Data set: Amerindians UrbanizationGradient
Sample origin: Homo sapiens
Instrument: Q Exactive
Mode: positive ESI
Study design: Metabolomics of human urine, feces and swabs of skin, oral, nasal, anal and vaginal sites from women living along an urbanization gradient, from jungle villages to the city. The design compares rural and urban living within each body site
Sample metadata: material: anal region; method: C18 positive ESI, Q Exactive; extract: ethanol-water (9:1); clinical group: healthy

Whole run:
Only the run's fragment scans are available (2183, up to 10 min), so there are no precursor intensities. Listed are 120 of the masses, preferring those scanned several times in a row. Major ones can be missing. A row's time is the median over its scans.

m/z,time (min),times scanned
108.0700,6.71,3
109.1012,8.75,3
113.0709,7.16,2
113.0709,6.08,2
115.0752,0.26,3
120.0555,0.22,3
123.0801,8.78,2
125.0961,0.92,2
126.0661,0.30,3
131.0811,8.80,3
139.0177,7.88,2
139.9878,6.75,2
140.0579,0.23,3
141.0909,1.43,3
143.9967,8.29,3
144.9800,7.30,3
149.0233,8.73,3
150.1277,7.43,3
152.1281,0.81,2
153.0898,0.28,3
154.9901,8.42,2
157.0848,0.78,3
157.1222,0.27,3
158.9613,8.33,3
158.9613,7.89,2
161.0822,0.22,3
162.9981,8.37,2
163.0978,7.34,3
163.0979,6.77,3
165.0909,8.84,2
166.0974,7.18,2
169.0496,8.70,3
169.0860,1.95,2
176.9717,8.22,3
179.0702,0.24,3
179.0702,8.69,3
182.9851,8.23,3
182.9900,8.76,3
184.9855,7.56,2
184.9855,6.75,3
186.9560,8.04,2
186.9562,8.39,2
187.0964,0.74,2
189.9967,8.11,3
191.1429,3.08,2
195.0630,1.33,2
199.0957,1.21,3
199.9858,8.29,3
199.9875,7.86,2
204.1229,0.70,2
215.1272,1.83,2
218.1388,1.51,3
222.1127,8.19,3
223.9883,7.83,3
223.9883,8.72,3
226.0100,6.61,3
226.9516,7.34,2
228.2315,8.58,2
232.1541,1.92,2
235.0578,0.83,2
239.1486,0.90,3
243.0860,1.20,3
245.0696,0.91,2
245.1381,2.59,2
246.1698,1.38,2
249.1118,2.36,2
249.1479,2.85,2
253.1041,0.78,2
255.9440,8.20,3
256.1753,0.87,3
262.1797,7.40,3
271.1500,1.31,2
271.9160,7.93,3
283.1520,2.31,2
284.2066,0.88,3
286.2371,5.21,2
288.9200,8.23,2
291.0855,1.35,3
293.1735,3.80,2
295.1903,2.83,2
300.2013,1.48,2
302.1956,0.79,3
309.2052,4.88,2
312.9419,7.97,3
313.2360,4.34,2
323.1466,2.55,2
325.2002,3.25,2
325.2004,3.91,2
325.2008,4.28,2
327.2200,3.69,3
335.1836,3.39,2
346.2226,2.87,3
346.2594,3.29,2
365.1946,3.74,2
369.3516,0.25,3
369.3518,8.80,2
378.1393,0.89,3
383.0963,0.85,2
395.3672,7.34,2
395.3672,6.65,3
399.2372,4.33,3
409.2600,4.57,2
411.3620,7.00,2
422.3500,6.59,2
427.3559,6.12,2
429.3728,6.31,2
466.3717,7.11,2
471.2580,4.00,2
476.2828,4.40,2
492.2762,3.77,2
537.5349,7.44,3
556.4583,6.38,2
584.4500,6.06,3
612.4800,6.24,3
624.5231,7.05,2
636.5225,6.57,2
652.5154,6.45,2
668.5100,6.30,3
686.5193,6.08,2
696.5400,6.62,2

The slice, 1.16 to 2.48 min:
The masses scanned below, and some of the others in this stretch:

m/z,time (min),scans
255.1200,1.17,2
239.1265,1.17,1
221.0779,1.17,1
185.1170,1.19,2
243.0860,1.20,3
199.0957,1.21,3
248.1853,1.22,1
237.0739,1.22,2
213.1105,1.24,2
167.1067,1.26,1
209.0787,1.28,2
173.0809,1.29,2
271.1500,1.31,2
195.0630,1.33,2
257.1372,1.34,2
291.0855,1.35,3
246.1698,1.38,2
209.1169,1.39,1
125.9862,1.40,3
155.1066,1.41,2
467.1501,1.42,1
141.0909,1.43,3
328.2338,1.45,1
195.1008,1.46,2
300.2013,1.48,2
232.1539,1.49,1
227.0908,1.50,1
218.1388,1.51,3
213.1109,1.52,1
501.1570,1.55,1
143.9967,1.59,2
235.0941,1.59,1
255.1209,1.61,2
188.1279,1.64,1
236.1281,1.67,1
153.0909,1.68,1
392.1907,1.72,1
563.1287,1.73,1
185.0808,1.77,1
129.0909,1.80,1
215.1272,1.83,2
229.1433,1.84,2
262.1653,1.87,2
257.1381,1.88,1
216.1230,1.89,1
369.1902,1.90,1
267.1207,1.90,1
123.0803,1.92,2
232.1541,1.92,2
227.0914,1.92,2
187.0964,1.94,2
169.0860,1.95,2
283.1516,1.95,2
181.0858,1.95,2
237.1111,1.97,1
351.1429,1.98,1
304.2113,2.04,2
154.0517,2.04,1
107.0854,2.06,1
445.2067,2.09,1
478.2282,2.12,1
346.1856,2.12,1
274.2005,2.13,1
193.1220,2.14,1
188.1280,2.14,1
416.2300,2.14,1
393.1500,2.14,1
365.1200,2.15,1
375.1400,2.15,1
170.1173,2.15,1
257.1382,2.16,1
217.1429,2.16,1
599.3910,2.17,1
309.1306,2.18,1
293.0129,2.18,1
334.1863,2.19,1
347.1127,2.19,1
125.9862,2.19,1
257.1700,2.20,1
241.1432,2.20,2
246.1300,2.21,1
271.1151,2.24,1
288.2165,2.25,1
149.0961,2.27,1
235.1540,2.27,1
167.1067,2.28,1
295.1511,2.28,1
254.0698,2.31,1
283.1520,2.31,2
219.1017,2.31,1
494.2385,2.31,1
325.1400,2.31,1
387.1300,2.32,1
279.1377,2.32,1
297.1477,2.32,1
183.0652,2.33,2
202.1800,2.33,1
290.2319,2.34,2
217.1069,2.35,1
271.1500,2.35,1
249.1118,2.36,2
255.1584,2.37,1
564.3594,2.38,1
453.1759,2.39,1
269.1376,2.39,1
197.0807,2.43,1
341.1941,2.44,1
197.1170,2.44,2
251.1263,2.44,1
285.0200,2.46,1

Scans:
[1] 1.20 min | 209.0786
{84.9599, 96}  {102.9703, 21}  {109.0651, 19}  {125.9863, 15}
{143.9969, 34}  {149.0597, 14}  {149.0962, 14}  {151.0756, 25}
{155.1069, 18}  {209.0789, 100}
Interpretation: The ion is C9H14NaO4+. This ion alone may not settle the call.

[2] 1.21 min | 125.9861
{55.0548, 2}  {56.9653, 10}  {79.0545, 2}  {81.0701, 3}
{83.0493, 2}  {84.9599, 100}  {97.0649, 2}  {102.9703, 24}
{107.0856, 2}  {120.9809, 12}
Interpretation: Reads as calcium adduct ion (CaC3H4NO2+). Confidence 0.65.

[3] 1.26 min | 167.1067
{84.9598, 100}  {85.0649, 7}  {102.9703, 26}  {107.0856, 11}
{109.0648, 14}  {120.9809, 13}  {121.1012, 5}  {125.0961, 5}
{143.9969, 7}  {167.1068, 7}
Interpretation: C10H15O2+; most likely C10H14O2 as [M+H]+. No structure assigned. Much of the strong signal is not assigned to this ion.

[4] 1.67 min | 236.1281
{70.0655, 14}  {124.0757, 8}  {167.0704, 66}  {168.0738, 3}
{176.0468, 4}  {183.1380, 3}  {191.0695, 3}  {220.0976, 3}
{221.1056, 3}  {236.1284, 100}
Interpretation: Best ion formula, uncertain: C13H18NO3+. Confidence 0.88.
Assigned peaks: m/z 70.0655 C4H8N+ | m/z 124.0757 C7H10NO+ | m/z 167.0704 C9H11O3+ loss of C4H7N | m/z 191.0695 C11H11O3+ loss of C2H7N | m/z 220.0976 C12H14NO3+ loss of CH4 | m/z 236.1284 C13H18NO3+ precursor

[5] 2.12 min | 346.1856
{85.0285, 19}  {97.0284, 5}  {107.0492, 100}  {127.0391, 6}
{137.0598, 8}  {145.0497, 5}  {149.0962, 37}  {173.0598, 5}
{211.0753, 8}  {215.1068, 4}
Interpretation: Tentatively Rhododendrin, CC(CCc1ccc(O)cc1)OC1OC(CO)C(O)C(O)C1O or a related isomer (C16H24O7, [M+NH4]+). Confidence 0.69. Likely class: Fatty Acyls.
Assigned peaks: m/z 85.0285 C4H5O2+ | m/z 97.0284 C5H5O2+ | m/z 107.0492 C7H7O+ | m/z 127.0391 C6H7O3+ | m/z 137.0598 C8H9O2+ | m/z 145.0497 C6H9O4+ | m/z 149.0962 C10H13O+ | m/z 173.0598 C11H9O2+ | m/z 215.1068 C14H15O2+

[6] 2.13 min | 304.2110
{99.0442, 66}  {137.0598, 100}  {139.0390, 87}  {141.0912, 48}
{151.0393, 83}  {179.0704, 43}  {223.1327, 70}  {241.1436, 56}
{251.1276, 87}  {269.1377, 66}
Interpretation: Best ion formula, uncertain: C15H30NO5+. This ion alone may not settle the call. Confidence 0.88.
Assigned peaks: m/z 99.0442 C5H7O2+ | m/z 137.0598 C8H9O2+ | m/z 139.0390 C7H7O3+ | m/z 141.0912 C8H13O2+ | m/z 151.0393 C8H7O3+ | m/z 223.1327 C13H19O3+ | m/z 241.1436 C13H21O4+

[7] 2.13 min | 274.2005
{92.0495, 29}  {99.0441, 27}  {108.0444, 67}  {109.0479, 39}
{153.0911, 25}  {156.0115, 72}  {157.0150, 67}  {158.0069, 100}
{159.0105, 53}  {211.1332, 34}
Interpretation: Best ion formula, uncertain: C14H28NO4+. This scan alone may not settle the call. Much of the strong signal is not assigned to this ion.

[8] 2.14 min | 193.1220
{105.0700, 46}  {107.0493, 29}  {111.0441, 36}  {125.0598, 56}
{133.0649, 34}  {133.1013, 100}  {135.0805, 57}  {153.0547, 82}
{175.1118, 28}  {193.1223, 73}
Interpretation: C12H17O2+; most likely C12H16O2 as [M+H]+. No structure assigned. Confidence 0.76.
Assigned peaks: m/z 105.0700 C8H9+ loss of C4H8O2 | m/z 107.0493 C7H7O+ loss of C5H10O | m/z 111.0441 C6H7O2+ loss of C6H10 | m/z 125.0598 C7H9O2+ loss of C5H8 | m/z 133.0649 C9H9O+ loss of C3H8O | m/z 135.0805 C9H11O+ loss of C3H6O | m/z 175.1118 C12H15O+ loss of H2O | m/z 193.1223 C12H17O2+ precursor

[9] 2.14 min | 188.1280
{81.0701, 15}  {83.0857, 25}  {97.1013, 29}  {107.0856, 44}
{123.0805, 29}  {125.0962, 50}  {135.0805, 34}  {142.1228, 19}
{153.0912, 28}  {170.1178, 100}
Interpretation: Tentatively 9-amino-9-oxononanoic acid, NC(=O)CCCCCCCC(=O)O (C9H17NO3, [M+H]+). Confidence 0.50. Likely class: Fatty Acyls.
Chance of each structure for C9H17NO3 [M+H]+: 9-amino-9-oxononanoic acid, NC(=O)CCCCCCCC(=O)O, p=0.50 | 8-amino-7-oxononanoic acid, CC(N)C(=O)CCCCCC(=O)O, p=0.07 | 8-amino-2-methyl-8-oxooctanoic acid, CC(CCCCCC(N)=O)C(=O)O, p=0.05 | not listed, p=0.38
Assigned peaks: m/z 81.0701 C6H9+ | m/z 83.0857 C6H11+ | m/z 97.1013 C7H13+ loss of C2H5NO3 | m/z 107.0856 C8H11+ | m/z 135.0805 C9H11O+ loss of 2 H2O + NH3 | m/z 142.1228 C8H16NO+ loss of CH2O2 | m/z 153.0912 C9H13O2+ loss of H2O + NH3 | m/z 170.1178 C9H16NO2+ loss of H2O

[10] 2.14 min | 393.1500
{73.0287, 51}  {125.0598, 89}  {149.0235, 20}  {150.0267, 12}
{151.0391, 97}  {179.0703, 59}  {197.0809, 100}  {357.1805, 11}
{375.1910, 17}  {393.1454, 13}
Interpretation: The ion at 197.0809 would be the monomer if this is a proton-bound dimer. Fragments with one fitting formula: 73.0287 C3H5O2+. Ranked ion formulas (unconfirmed): C15H25N2O10+, score 0.45.

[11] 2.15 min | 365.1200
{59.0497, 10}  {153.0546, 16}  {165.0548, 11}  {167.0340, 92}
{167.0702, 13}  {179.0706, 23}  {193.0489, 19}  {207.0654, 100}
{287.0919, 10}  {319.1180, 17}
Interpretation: Best ion formula, uncertain: C18H21O8+. Confidence 0.63.
Assigned peaks: m/z 59.0497 C3H7O+ | m/z 153.0546 C8H9O3+ | m/z 165.0548 C9H9O3+ | m/z 167.0340 C8H7O4+ | m/z 167.0702 C9H11O3+ | m/z 179.0706 C10H11O3+ | m/z 193.0489 C10H9O4+ | m/z 207.0654 C11H11O4+ | m/z 287.0919 C16H15O5+ loss of C2H6O3 | m/z 319.1180 C17H19O6+ loss of CH2O2

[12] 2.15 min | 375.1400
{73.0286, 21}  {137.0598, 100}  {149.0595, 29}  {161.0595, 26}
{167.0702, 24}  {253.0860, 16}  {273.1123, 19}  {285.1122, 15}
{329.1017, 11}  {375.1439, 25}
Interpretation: Fragments with one fitting formula: 73.0286 C3H5O2+. Ranked ion formulas (unconfirmed): C18H24NaO7+, score 0.19.

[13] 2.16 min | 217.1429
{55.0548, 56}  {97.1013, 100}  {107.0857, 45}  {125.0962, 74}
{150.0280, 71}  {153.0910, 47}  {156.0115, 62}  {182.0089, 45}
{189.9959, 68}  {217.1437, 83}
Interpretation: Tentatively the lipid MG 8:1 (C11H20O4, [M+H]+). Confidence 0.54.
Assigned peaks: m/z 55.0548 C4H7+ | m/z 97.1013 C7H13+ | m/z 107.0857 C8H11+ | m/z 153.0910 C9H13O2+ | m/z 217.1437 C11H21O4+ precursor

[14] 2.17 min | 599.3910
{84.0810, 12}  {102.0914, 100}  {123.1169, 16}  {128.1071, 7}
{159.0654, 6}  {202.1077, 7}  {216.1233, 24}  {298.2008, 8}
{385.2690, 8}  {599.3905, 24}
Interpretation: Fragments with one fitting formula: 123.1169 C9H15+, 84.0810 C5H10N+. Ranked ion formulas (unconfirmed): C31H55N2O9+, score 0.16.

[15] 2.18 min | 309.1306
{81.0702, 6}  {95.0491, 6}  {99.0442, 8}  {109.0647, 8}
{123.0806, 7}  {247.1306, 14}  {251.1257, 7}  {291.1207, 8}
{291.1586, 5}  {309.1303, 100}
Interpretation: C14H22NaO6+; most likely C14H22O6 as [M+Na]+. No structure assigned. Confidence 0.88.
Assigned peaks: m/z 81.0702 C6H9+ | m/z 95.0491 C6H7O+ | m/z 99.0442 C5H7O2+ | m/z 109.0647 C7H9O+ | m/z 247.1306 C13H20NaO3+ loss of CH2O3 | m/z 251.1257 C12H20NaO4+ loss of C2H2O2 | m/z 291.1207 C14H20NaO5+ loss of H2O | m/z 309.1303 C14H22NaO6+ precursor

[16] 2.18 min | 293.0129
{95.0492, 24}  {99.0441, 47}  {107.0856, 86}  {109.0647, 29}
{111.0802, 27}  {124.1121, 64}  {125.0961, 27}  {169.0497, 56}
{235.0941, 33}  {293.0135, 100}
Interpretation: The ion is C9H10N4NaO2S2+. This ion alone may not settle the call.

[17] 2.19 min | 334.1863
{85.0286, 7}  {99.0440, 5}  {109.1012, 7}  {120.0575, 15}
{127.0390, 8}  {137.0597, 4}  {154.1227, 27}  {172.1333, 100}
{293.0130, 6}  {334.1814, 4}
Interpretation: C15H28NO7+; most likely C15H27NO7 as [M+H]+. No structure assigned. Confidence 0.80.
Assigned peaks: m/z 85.0286 C4H5O2+ | m/z 99.0440 C5H7O2+ | m/z 109.1012 C8H13+ | m/z 120.0575 C8H8O+• | m/z 127.0390 C6H7O3+ | m/z 137.0597 C8H9O2+ | m/z 154.1227 C9H16NO+ | m/z 172.1333 C9H18NO2+

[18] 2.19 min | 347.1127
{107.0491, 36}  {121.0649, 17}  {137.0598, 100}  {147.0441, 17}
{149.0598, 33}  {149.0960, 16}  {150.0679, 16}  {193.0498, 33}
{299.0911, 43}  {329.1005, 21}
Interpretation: C18H19O7+; most likely C18H18O7 as [M+H]+. No structure assigned. Confidence 0.83.
Assigned peaks: m/z 107.0491 C7H7O+ | m/z 121.0649 C8H9O+ | m/z 137.0598 C8H9O2+ | m/z 147.0441 C9H7O2+ | m/z 149.0598 C9H9O2+ | m/z 149.0960 C10H13O+ | m/z 150.0679 C9H10O2+• | m/z 193.0498 C10H9O4+ | m/z 299.0911 C17H15O5+ loss of CH4O2 | m/z 329.1005 C18H17O6+ loss of H2O

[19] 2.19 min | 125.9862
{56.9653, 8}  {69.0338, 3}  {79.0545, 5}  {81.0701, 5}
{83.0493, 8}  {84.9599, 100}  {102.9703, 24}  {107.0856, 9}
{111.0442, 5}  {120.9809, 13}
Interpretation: Unassigned.

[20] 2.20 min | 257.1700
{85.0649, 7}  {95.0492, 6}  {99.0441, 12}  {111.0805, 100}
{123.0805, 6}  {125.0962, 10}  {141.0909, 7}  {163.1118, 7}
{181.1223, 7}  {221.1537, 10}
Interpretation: No annotation.

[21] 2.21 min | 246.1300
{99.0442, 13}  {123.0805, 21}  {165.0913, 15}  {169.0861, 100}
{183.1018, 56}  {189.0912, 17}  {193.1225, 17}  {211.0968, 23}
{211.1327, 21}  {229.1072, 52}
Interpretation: Unknown.

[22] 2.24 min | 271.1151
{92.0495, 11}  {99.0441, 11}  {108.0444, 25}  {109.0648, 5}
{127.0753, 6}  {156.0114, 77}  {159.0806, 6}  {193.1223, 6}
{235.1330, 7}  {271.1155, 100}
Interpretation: The ion is C11H20NaO6+. This ion alone may not settle the call. Much of the strong signal is not assigned to this ion.

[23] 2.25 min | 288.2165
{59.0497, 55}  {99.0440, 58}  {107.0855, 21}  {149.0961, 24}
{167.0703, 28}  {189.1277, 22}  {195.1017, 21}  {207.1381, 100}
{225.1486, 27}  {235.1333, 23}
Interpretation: C15H30NO4+; most likely C15H26O4 as [M+NH4]+. No structure assigned. This scan alone may not settle the call. Confidence 0.75.
Assigned peaks: m/z 59.0497 C3H7O+ | m/z 99.0440 C5H7O2+ | m/z 107.0855 C8H11+ | m/z 149.0961 C10H13O+ | m/z 189.1277 C13H17O+ | m/z 207.1381 C13H19O2+ | m/z 225.1486 C13H21O3+

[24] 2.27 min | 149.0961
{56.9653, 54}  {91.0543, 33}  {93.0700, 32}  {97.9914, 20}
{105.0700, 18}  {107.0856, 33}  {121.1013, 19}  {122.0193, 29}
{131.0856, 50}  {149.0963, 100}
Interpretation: The ion is C10H13O+. Confidence 1.00.
Assigned peaks: m/z 91.0543 C7H7+ loss of C3H6O | m/z 93.0700 C7H9+ loss of C3H4O | m/z 105.0700 C8H9+ loss of C2H4O | m/z 107.0856 C8H11+ loss of C2H2O | m/z 131.0856 C10H11+ loss of H2O | m/z 149.0963 C10H13O+ precursor

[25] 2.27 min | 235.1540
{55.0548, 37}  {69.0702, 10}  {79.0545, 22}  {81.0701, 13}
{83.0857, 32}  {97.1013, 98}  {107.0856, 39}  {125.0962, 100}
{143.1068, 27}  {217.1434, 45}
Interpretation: Tentatively the lipid MG 8:0;O (C11H22O5, [M+H]+). Confidence 0.76.
Assigned peaks: m/z 55.0548 C4H7+ | m/z 69.0702 C5H9+ | m/z 79.0545 C6H7+ | m/z 81.0701 C6H9+ | m/z 83.0857 C6H11+ | m/z 97.1013 C7H13+ | m/z 107.0856 C8H11+ | m/z 143.1068 C8H15O2+ loss of C3H8O3 | m/z 217.1434 C11H21O4+ loss of H2O

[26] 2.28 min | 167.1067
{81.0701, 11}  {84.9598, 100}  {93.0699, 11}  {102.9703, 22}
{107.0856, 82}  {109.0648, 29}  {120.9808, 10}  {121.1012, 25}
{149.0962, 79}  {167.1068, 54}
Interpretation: The ion is C10H15O2+. May be an in-source fragment. Confidence 1.00.
Assigned peaks: m/z 81.0701 C6H9+ loss of C4H6O2 | m/z 93.0699 C7H9+ loss of C3H6O2 | m/z 107.0856 C8H11+ loss of C2H4O2 | m/z 109.0648 C7H9O+ loss of C3H6O | m/z 149.0962 C10H13O+ loss of H2O | m/z 167.1068 C10H15O2+ precursor

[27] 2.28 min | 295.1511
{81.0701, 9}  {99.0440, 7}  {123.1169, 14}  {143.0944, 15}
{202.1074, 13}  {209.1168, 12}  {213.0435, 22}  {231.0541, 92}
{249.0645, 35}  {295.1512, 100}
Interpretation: Best ion formula, uncertain: C14H24NaO5+. This scan alone may not settle the call. Much of the strong signal is not assigned to this ion.

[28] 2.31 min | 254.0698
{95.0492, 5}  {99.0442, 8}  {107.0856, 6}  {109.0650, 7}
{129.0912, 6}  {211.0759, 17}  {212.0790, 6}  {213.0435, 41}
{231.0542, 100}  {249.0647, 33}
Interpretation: Likely metal adduct ion. Confidence 0.54.

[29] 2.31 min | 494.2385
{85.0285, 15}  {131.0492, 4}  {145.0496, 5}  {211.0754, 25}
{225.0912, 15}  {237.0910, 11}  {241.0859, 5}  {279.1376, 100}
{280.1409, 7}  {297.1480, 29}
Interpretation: C25H36NO9+; most likely C25H32O9 as [M+NH4]+. No structure assigned. Much of the strong signal is not assigned to this ion.

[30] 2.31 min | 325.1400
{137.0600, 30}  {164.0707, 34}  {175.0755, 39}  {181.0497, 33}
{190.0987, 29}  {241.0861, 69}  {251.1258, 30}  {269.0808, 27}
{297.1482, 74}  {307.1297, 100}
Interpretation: Mass differences fit H2O to 307.1297.

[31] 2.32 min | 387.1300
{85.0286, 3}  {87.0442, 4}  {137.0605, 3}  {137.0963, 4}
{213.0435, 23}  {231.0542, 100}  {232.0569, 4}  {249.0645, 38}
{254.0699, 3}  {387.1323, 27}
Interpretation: Ranked ion formulas (unconfirmed): C18H19N4O6+, score 0.62. The first would be C18H18N4O6 as [M+H]+.

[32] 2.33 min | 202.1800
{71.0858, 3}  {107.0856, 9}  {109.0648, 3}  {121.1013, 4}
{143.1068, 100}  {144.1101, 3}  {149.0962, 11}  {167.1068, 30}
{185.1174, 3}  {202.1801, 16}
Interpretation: [M]+ of C11H24NO2, probably Hexanoylcholine, CCCCCC(=O)OCC[N+](C)(C)C. Confidence 0.72. Likely class: Organonitrogen compounds.
Chance of each structure for C11H24NO2 [M]+: Hexanoylcholine, CCCCCC(=O)OCC[N+](C)(C)C, p=0.72 | not listed, p=0.28
Assigned peaks: m/z 107.0856 C8H11+ | m/z 143.1068 C8H15O2+ (*CCOC(=O)CCCCC) | m/z 202.1801 C11H24NO2+ precursor

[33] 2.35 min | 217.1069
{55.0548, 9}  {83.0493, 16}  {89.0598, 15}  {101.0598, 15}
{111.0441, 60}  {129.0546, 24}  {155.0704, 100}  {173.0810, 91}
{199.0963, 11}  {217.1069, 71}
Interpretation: Tentatively Lactone G (AA-DEG), O=C1CCCCC(=O)OCCOCCO1 (C10H16O5, [M+H]+). Confidence 0.62.
Chance of each structure for C10H16O5 [M+H]+: Lactone G (AA-DEG), O=C1CCCCC(=O)OCCOCCO1, p=0.62 | not listed, p=0.38
Assigned peaks: m/z 55.0548 C4H7+ | m/z 83.0493 C5H7O+ | m/z 89.0598 C4H9O2+ | m/z 101.0598 C5H9O2+ | m/z 111.0441 C6H7O2+ | m/z 129.0546 C6H9O3+ loss of C4H8O2 | m/z 155.0704 C8H11O3+ loss of C2H6O2 | m/z 173.0810 C8H13O4+ loss of C2H4O | m/z 199.0963 C10H15O4+ loss of H2O | m/z 217.1069 C10H17O5+ precursor

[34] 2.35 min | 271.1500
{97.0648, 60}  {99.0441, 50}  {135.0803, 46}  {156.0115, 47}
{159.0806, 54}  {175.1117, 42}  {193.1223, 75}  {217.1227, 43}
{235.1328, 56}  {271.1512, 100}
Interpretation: Unknown.

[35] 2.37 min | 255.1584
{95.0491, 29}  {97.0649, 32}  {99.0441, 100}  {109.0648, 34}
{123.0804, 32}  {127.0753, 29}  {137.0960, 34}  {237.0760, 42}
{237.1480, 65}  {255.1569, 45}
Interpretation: C14H23O4+; most likely C14H22O4 as [M+H]+. No structure assigned. Confidence 0.73.
Assigned peaks: m/z 95.0491 C6H7O+ | m/z 97.0649 C6H9O+ | m/z 99.0441 C5H7O2+ | m/z 109.0648 C7H9O+ | m/z 127.0753 C7H11O2+ | m/z 137.0960 C9H13O+ | m/z 237.1480 C14H21O3+ loss of H2O | m/z 255.1569 C14H23O4+ precursor

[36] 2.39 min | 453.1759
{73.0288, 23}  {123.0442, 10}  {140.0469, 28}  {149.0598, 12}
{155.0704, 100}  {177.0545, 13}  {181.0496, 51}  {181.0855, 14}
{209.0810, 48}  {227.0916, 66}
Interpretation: The ion is C22H29O10+. Confidence 1.00. Likely class: Organooxygen compounds.
Assigned peaks: m/z 73.0288 C3H5O2+ | m/z 123.0442 C7H7O2+ | m/z 140.0469 C7H8O3+• | m/z 149.0598 C9H9O2+ | m/z 155.0704 C8H11O3+ | m/z 177.0545 C10H9O3+ | m/z 181.0496 C9H9O4+ | m/z 181.0855 C10H13O3+ | m/z 209.0810 C11H13O4+ | m/z 227.0916 C11H15O5+

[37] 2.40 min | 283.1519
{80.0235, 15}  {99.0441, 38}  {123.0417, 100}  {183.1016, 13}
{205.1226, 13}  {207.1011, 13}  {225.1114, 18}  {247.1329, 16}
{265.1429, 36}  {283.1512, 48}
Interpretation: The ion is C15H23O5+. This ion alone may not settle the call. Confidence 0.91.
Assigned peaks: m/z 99.0441 C5H7O2+ | m/z 183.1016 C10H15O3+ | m/z 205.1226 C13H17O2+ loss of C2H6O3 | m/z 207.1011 C12H15O3+ loss of C3H8O2 | m/z 225.1114 C12H17O4+ loss of C3H6O | m/z 247.1329 C15H19O3+ loss of 2 H2O | m/z 265.1429 C15H21O4+ loss of H2O | m/z 283.1512 C15H23O5+ precursor

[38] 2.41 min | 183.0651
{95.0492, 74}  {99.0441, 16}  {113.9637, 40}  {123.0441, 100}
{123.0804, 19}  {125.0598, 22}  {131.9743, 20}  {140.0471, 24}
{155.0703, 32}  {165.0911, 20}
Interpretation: Tentatively Syringaldehyde, COc1cc(C=O)cc(OC)c1O or a related isomer (C9H10O4, [M+H]+). Confidence 0.54. Likely class: Phenols.
Chance of each structure for C9H10O4 [M+H]+: Syringaldehyde, COc1cc(C=O)cc(OC)c1O, p=0.10 | not listed, p=0.90
Assigned peaks: m/z 95.0492 C6H7O+ loss of C3H4O3 | m/z 99.0441 C5H7O2+ loss of C4H4O2 | m/z 123.0441 C7H7O2+ loss of C2H4O2 | m/z 125.0598 C7H9O2+ loss of C2H2O2 | m/z 140.0471 C7H8O3+• | m/z 155.0703 C8H11O3+ loss of CO

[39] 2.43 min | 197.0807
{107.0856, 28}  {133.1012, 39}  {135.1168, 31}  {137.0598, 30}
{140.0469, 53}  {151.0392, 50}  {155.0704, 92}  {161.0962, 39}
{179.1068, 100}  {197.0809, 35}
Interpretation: C10H13O4+; most likely C10H12O4 as [M+H]+. No structure assigned. Confidence 0.75.
Assigned peaks: m/z 107.0856 C8H11+ loss of C2H2O4 | m/z 137.0598 C8H9O2+ loss of C2H4O2 | m/z 140.0469 C7H8O3+• | m/z 151.0392 C8H7O3+ loss of C2H6O | m/z 155.0704 C8H11O3+ loss of C2H2O | m/z 197.0809 C10H13O4+ precursor

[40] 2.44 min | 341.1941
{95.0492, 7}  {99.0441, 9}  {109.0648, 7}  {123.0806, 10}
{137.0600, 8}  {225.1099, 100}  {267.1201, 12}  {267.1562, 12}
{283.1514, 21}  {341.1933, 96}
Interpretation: Ranked ion formulas (unconfirmed): C16H30NaO6+, score 0.27.

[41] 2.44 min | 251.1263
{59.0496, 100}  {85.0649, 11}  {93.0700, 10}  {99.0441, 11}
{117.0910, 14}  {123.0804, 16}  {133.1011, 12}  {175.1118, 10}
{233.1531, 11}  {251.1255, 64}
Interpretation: Ranked ion formulas (unconfirmed): C14H19O4+, score 0.85. The first would be C14H18O4 as [M+H]+. Assuming C14H19O4+: fragment formulas: 175.1118 C12H15O+, 117.0910 C6H13O2+, 99.0441 C5H7O2+, 93.0700 C7H9+, 85.0649 C5H9O+, 59.0496 C3H7O+.

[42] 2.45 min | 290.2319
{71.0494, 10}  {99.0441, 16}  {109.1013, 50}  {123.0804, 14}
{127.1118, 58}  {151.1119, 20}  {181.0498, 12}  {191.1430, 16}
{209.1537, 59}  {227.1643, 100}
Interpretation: C15H32NO4+; most likely C15H28O4 as [M+NH4]+. No structure assigned. Confidence 0.85.
Assigned peaks: m/z 71.0494 C4H7O+ | m/z 99.0441 C5H7O2+ | m/z 109.1013 C8H13+ | m/z 127.1118 C8H15O+ | m/z 151.1119 C10H15O+ | m/z 191.1430 C13H19O+ | m/z 209.1537 C13H21O2+ | m/z 227.1643 C13H23O3+

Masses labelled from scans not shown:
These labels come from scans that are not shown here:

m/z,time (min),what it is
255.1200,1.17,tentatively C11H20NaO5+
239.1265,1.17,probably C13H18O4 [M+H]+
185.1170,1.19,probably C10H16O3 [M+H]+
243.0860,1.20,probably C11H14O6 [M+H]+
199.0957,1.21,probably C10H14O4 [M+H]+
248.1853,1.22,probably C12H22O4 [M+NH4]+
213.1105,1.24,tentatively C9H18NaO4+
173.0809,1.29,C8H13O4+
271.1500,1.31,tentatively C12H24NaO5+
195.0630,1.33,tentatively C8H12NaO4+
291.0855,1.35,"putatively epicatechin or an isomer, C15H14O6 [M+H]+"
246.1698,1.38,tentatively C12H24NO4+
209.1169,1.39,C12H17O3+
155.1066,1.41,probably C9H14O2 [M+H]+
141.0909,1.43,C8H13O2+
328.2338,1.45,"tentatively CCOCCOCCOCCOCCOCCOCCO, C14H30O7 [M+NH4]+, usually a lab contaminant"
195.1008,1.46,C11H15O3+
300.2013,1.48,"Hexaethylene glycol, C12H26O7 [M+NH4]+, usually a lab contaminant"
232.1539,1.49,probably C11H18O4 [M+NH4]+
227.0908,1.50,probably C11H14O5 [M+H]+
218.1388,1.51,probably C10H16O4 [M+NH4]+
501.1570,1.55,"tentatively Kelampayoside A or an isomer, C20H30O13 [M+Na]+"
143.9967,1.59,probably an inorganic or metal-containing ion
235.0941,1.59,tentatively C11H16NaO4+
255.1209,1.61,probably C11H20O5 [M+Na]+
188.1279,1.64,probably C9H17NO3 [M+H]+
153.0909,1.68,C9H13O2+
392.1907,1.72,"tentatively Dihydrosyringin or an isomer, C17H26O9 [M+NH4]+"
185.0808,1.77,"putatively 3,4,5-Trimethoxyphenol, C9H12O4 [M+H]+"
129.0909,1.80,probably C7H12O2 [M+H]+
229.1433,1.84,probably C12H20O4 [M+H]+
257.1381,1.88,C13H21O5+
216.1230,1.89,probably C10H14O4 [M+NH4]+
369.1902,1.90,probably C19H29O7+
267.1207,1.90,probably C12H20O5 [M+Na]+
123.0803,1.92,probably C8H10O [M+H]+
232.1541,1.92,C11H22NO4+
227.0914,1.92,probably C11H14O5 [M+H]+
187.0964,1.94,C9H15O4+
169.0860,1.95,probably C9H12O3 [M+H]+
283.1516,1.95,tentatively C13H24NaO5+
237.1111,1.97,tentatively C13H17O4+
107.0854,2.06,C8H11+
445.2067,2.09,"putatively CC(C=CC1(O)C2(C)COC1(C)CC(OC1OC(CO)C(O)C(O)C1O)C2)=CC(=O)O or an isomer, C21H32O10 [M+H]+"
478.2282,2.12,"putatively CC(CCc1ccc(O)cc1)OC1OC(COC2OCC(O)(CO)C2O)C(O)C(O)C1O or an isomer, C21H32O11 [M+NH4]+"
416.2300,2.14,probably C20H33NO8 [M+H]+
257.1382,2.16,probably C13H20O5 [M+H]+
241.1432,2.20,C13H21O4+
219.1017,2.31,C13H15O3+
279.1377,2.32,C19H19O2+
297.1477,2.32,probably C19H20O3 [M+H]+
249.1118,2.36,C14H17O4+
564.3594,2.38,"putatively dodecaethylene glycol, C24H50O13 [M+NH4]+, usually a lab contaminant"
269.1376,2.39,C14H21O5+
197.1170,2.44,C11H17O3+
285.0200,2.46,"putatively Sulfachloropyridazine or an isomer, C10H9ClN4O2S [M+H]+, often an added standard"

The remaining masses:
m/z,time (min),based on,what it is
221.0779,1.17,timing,probably [M+Na]+ of the molecule that gives 199.0957 (C10H14O4)
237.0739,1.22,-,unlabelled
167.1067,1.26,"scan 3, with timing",probably [M+H-H2O]+ of the molecule that gives 185.1170 (C10H16O3)
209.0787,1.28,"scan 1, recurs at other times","probably C9H14NaO4+ (perhaps background, or a peak's tail)"
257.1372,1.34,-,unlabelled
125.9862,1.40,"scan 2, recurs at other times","probably a calcium adduct ion (perhaps background, or a peak's tail)"
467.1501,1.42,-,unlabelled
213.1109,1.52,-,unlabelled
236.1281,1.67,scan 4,tentatively C13H18NO3+
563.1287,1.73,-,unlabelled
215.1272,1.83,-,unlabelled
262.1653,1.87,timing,probably [M+NH4]+ of the molecule that gives 267.1207 (C12H20O5)
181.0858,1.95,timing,probably [M+H-H2O]+ of the molecule that gives 216.1230 (C10H14O4)
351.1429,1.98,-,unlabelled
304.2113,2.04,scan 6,tentatively C15H30NO5+
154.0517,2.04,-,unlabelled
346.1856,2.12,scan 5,"tentatively Rhododendrin or an isomer, C16H24O7 [M+NH4]+"
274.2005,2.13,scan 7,tentatively C14H28NO4+ (the spectrum may be mixed)
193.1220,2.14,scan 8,probably C12H16O2 [M+H]+
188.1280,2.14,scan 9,"tentatively 9-amino-9-oxononanoic acid, C9H17NO3 [M+H]+"
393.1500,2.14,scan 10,unlabelled
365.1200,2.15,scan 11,tentatively C18H21O8+
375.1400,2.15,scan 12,unlabelled
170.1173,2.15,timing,probably [M+H-H2O]+ of the molecule that gives 188.1280 (tentatively 9-amino-9-oxononanoic acid)
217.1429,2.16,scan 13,"tentatively MG 8:1, C11H20O4 [M+H]+"
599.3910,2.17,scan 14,unlabelled
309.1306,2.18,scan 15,probably C14H22O6 [M+Na]+
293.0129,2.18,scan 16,probably C9H10N4NaO2S2+
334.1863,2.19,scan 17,probably C15H27NO7 [M+H]+
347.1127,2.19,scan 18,probably C18H18O7 [M+H]+
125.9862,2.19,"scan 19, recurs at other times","unlabelled (perhaps background, or a peak's tail)"
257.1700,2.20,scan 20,unlabelled
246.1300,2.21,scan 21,unlabelled
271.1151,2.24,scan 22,probably C11H20NaO6+ (the spectrum may be mixed)
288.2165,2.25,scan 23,probably C15H26O4 [M+NH4]+
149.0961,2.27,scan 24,C10H13O+
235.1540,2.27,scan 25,"tentatively MG 8:0;O, C11H22O5 [M+H]+"
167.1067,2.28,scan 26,C10H15O2+
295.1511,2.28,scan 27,tentatively C14H24NaO5+ (the spectrum may be mixed)
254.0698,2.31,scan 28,probably a metal adduct ion
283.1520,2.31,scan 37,probably C15H23O5+
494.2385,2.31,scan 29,probably C25H32O9 [M+NH4]+ (the spectrum may be mixed)
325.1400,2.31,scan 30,unlabelled
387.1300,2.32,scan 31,unlabelled
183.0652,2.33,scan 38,"tentatively Syringaldehyde or an isomer, C9H10O4 [M+H]+"
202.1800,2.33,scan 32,"likely Hexanoylcholine, C11H24NO2 [M]+"
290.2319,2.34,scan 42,probably C15H28O4 [M+NH4]+
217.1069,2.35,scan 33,"tentatively Lactone G (AA-DEG), C10H16O5 [M+H]+, usually a lab contaminant"
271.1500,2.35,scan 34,unlabelled
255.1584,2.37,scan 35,probably C14H22O4 [M+H]+
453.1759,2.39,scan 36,C22H29O10+
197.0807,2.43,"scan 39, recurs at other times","probably C10H12O4 [M+H]+ (perhaps background, or a peak's tail)"
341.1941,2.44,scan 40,unlabelled
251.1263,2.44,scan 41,unlabelled

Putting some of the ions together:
- At 1.19 min, 2 masses probably come from one molecule, C10H16O3: 185.1170 [M+H]+ and 167.1067 [M+H-H2O]+.
- At 1.21 min, 2 masses probably come from one molecule, C10H14O4: 199.0957 [M+H]+ and 221.0779 [M+Na]+.
- At 1.89 min, 2 masses probably come from one molecule, C10H14O4: 216.1230 [M+NH4]+ and 181.0858 [M+H-H2O]+.
- At 1.90 min, 2 masses probably come from one molecule, C12H20O5: 267.1207 [M+Na]+ and 262.1653 [M+NH4]+.
- At 2.14 min, 2 masses probably come from one molecule, tentatively 9-amino-9-oxononanoic acid (C9H17NO3): 188.1280 [M+H]+ and 170.1173 [M+H-H2O]+.